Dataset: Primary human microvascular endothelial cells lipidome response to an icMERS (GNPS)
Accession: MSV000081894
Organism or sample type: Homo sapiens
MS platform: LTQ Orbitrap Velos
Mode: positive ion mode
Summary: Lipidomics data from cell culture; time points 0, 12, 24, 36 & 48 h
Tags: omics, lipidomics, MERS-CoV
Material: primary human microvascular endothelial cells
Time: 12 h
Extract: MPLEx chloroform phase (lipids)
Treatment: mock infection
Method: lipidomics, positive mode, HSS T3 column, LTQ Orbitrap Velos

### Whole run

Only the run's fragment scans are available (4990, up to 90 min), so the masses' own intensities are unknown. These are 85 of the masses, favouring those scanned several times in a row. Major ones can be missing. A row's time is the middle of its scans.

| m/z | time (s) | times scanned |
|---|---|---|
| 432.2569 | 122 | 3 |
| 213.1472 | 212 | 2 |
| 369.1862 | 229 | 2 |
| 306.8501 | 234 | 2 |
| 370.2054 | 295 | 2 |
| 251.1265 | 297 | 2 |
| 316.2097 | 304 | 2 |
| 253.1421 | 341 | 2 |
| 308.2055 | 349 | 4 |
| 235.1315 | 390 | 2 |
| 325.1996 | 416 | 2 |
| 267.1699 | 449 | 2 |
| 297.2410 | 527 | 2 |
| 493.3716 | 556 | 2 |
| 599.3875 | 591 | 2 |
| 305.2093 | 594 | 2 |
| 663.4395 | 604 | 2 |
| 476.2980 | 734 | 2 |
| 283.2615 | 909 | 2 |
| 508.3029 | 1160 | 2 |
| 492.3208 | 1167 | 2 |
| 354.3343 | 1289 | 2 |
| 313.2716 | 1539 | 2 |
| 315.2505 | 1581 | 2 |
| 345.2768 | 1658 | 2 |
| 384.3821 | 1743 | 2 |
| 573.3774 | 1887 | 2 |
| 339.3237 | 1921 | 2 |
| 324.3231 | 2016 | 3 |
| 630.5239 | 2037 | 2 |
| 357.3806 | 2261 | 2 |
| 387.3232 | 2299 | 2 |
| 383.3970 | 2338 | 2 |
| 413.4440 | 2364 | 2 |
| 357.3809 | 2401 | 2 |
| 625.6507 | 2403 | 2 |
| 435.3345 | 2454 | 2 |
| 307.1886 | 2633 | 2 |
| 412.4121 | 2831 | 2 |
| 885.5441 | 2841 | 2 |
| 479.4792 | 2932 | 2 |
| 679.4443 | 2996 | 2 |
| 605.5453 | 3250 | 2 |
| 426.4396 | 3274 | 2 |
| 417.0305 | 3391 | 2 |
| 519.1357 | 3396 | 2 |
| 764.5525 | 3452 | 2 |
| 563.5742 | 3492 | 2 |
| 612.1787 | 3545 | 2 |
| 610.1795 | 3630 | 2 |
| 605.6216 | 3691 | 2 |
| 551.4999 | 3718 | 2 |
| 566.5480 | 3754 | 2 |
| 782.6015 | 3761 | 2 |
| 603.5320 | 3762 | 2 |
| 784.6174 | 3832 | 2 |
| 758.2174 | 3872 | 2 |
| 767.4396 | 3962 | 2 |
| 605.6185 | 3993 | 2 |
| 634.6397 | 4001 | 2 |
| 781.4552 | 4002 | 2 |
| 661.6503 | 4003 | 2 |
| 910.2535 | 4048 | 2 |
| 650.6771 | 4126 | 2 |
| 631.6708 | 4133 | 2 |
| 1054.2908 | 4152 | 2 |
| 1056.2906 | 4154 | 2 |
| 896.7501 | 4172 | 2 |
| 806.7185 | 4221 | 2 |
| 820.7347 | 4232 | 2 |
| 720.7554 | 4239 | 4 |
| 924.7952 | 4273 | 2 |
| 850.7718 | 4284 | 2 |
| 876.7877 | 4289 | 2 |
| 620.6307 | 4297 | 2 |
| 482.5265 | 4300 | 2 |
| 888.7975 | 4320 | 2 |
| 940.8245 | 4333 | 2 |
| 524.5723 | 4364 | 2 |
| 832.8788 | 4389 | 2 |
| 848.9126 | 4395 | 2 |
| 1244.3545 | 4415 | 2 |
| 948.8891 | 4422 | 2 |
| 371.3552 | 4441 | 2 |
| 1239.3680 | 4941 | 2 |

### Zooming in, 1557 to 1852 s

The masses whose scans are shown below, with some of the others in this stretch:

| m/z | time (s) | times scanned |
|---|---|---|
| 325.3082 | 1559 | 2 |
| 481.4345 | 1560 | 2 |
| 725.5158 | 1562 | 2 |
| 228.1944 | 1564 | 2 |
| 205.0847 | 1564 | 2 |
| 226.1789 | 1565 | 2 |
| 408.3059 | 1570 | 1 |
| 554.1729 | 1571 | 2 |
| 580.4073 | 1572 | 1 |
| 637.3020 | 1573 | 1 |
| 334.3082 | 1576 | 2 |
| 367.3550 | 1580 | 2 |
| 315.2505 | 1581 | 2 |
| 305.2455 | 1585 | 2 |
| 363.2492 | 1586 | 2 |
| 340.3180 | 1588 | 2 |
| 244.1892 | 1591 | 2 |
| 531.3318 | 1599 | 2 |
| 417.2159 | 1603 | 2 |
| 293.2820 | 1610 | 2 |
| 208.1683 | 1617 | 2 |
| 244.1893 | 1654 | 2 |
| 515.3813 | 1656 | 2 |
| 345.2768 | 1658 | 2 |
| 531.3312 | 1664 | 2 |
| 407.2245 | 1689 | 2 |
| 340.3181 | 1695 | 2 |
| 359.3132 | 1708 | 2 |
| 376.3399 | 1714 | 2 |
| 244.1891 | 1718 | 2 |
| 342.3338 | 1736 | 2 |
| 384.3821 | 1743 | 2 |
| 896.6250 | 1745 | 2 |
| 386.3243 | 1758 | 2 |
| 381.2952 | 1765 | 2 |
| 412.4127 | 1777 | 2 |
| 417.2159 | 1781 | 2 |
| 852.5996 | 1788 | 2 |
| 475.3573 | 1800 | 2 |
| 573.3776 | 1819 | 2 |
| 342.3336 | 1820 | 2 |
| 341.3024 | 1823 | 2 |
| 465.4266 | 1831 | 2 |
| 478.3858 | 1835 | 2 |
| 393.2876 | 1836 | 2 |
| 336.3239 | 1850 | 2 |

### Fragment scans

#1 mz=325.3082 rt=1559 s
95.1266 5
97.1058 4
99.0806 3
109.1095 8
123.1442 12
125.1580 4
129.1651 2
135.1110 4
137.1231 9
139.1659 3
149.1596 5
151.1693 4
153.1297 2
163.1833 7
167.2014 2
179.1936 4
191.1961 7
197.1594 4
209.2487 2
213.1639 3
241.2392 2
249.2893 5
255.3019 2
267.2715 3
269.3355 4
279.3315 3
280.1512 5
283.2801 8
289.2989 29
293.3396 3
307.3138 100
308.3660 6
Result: Composition C21H41O2+; not identified further. A better scan would help confirm this. Much of the strong signal is not assigned to this ion.

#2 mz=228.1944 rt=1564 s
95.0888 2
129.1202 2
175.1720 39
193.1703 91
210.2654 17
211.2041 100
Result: Composition C13H26NO2+; not identified further. Much of the strong signal is not assigned to this ion.

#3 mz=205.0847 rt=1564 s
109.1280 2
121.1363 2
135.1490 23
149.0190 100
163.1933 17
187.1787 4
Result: Likely formula C12H12O3 ([M+H]+, ion C12H13O3+). Much of the strong signal is not assigned to this ion.

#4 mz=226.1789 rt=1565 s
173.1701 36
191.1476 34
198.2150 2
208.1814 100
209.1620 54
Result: Composition C13H24NO2+; not identified further. A better scan would help confirm this. Much of the strong signal is not assigned to this ion.

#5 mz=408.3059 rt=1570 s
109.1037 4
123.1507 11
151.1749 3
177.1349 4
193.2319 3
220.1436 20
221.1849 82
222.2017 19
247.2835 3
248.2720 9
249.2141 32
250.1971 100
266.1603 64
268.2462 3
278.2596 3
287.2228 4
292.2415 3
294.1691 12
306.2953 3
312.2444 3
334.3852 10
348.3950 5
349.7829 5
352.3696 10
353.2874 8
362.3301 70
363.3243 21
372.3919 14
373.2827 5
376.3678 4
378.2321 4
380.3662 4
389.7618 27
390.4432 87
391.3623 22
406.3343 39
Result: Best ion formula, uncertain: C22H43NNaO4+. This ion alone may not settle the call. Much of the strong signal is not assigned to this ion.

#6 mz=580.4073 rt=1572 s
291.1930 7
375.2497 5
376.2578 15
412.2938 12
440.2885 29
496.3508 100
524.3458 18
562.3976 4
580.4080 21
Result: Best ion formula, uncertain: C35H54N3O4+.
Peaks:
  376.2578 C21H34N3O3+
  412.2938 C25H38N3O2+ (C10H16O2 lost)
  440.2885 C26H38N3O3+ (C9H16O lost)
  496.3508 C30H46N3O3+ (C5H8O lost)
  524.3458 C31H46N3O4+ (C4H8 lost)
  580.4080 C35H54N3O4+ precursor

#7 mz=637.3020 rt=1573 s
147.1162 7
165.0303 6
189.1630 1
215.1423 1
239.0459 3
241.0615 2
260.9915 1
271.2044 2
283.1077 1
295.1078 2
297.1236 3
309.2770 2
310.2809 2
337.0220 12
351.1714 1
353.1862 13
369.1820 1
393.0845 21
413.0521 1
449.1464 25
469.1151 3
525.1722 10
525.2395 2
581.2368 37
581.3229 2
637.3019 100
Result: Best ion formula, uncertain: C33H51O8P2+.
Structure candidates for C33H50O8P2 [M+H]+, most likely first:
  CC(C)(C)c1ccc(OP2(=O)OCC3(CO2)COP(=O)(Oc2ccc(C(C)(C)C)cc2C(C)(C)C)OC3)c(C(C)(C)C)c1: 0.41
  something else: 0.59
Peaks:
  147.1162 C11H15+
  165.0303 C5H10O4P+
  215.1423 C15H19O+
  239.0459 C11H12O4P+
  241.0615 C11H14O4P+
  271.2044 C19H27O+
  295.1078 C15H20O4P+
  297.1236 C15H22O4P+
  309.2770 C20H37O2+
  337.0220 C11H15O8P2+
  353.1862 C19H30O4P+
  393.0845 C15H23O8P2+
  449.1464 C19H31O8P2+ (C14H20 lost)
  469.1151 C21H27O8P2+ (C12H24 lost)
  637.3019 C33H51O8P2+ precursor

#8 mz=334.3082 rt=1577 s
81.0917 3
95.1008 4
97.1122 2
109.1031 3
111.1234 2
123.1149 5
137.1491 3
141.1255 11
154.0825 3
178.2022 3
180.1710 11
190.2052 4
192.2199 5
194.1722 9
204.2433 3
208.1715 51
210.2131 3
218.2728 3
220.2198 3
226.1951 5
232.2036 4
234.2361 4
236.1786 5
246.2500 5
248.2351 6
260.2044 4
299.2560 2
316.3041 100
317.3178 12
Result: Best ion formula, uncertain: C22H40NO+. Much of the strong signal is not assigned to this ion.

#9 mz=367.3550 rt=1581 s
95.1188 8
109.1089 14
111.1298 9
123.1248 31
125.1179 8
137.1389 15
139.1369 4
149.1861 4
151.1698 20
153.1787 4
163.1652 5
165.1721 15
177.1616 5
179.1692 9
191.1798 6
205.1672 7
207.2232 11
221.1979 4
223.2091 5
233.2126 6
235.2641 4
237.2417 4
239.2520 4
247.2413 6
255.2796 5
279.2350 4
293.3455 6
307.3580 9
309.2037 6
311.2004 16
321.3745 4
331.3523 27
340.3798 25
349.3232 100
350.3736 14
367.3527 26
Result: Composition C24H47O2+; not identified further. A better scan would help confirm this. Much of the strong signal is not assigned to this ion.

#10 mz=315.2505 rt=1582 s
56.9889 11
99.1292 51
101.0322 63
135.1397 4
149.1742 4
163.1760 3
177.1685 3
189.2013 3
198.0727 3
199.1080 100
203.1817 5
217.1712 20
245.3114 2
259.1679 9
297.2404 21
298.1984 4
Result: Composition C18H35O4+; not identified further. A better scan would help confirm this. Much of the strong signal is not assigned to this ion.

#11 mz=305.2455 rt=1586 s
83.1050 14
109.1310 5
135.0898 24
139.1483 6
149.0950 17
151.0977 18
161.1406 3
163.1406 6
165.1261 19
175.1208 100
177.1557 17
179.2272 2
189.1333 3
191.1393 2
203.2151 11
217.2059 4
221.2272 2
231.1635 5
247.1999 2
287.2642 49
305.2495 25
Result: Best ion formula, uncertain: C20H33O2+. Much of the strong signal is not assigned to this ion.

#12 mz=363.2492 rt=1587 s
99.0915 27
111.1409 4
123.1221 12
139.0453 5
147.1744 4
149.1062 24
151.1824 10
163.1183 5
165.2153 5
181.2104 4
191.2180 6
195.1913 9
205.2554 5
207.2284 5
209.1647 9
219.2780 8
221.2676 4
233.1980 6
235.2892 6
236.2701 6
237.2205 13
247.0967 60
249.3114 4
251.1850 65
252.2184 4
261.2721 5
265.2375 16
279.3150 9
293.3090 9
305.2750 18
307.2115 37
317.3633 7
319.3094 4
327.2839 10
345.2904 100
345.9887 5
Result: Small ions: 149.1062 C9H13N2+, 99.0915 C5H11N2+.

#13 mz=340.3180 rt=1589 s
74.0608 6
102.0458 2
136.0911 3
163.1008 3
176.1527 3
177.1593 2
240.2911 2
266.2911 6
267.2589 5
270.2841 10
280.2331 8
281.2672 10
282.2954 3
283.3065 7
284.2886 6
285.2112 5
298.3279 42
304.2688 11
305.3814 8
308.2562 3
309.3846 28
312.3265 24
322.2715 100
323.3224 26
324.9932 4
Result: Composition C21H42NO2+; not identified further. A better scan would help confirm this.

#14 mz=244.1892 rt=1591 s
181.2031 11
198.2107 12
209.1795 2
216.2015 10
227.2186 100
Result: Best ion formula, uncertain: C13H26NO3+. Much of the strong signal is not assigned to this ion.

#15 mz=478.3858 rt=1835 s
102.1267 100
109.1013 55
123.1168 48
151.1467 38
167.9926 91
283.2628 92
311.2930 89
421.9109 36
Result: Best ion formula, uncertain: C29H52NO4+.
Peaks:
  102.1267 C6H16N+
  109.1013 C8H13+
  123.1168 C9H15+
  151.1467 C11H19+
  283.2628 C18H35O2+ (C11H17NO2 lost)
  311.2930 C20H39O2+ (C9H13NO2 lost)

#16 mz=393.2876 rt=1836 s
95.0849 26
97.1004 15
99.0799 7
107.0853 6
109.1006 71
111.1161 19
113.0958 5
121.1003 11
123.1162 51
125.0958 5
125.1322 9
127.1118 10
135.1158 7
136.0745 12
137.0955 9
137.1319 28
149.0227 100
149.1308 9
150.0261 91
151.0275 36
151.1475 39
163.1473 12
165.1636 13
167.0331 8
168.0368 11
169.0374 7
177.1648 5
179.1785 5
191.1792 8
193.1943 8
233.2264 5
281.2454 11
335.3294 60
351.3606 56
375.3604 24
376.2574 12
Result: Small ions: 165.1636 C12H21+, 163.1473 C12H19+, 151.1475 C11H19+, 137.1319 C10H17+, 137.0955 C9H13O+, 135.1158 C10H15+, 127.1118 C8H15O+, 125.1322 C9H17+, 125.0958 C8H13O+, 123.1162 C9H15+, 121.1003 C9H13+, 113.0958 C7H13O+, 111.1161 C8H15+, 109.1006 C8H13+, 107.0853 C8H11+, 99.0799 C6H11O+, 97.1004 C7H13+, 95.0849 C7H11+.

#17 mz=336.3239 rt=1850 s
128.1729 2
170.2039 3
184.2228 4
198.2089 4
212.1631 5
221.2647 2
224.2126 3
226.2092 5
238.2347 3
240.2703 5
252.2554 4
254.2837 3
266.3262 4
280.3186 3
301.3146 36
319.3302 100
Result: Composition C22H42NO+; not identified further. A better scan would help confirm this. Much of the strong signal is not assigned to this ion.

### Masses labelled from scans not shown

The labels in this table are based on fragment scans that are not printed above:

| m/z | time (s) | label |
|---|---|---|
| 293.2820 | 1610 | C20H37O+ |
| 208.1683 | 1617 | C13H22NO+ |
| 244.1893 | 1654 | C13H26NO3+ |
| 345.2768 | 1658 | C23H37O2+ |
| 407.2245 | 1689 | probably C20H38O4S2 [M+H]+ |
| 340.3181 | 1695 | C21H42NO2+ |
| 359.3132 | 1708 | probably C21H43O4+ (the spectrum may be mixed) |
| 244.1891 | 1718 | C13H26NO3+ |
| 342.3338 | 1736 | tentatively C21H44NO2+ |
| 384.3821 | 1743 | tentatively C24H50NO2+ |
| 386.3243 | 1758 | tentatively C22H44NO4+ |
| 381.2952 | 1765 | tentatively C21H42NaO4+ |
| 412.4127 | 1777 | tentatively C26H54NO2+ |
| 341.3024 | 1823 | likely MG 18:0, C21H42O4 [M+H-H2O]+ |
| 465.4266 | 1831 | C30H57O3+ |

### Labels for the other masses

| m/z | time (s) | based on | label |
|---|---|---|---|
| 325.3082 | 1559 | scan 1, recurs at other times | probably C21H41O2+ (the spectrum may be mixed) (perhaps background, or a peak's tail) |
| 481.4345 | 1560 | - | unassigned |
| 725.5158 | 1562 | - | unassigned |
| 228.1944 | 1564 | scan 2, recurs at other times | probably C13H26NO2+ (the spectrum may be mixed) (perhaps background, or a peak's tail) |
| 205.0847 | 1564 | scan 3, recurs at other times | probably C12H12O3 [M+H]+ (the spectrum may be mixed) (perhaps background, or a peak's tail) |
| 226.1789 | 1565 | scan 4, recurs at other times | probably C13H24NO2+ (the spectrum may be mixed) (perhaps background, or a peak's tail) |
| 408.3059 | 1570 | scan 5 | tentatively C22H43NNaO4+ (the spectrum may be mixed) |
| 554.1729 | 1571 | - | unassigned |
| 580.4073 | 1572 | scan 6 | tentatively C35H54N3O4+ |
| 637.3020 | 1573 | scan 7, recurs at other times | tentatively C33H51O8P2+ (perhaps background, or a peak's tail) |
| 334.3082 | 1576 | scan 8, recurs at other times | tentatively C22H40NO+ (the spectrum may be mixed) (perhaps background, or a peak's tail) |
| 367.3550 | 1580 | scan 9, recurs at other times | probably C24H47O2+ (the spectrum may be mixed) (perhaps background, or a peak's tail) |
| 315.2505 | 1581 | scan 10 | probably C18H35O4+ (the spectrum may be mixed) |
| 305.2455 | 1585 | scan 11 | tentatively C20H33O2+ (the spectrum may be mixed) |
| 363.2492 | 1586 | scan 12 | unassigned |
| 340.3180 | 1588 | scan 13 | probably C21H42NO2+ |
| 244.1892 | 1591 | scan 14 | tentatively C13H26NO3+ (the spectrum may be mixed) |
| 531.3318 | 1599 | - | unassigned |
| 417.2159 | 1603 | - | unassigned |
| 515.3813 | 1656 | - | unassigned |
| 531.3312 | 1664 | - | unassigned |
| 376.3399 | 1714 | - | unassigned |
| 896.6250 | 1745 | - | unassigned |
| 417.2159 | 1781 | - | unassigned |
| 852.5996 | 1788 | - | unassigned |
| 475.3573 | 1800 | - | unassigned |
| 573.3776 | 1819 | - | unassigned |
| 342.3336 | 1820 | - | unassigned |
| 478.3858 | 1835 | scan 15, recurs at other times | tentatively C29H52NO4+ (perhaps background, or a peak's tail) |
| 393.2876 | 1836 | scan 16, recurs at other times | unassigned (perhaps background, or a peak's tail) |
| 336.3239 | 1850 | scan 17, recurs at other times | probably C22H42NO+ (the spectrum may be mixed) (perhaps background, or a peak's tail) |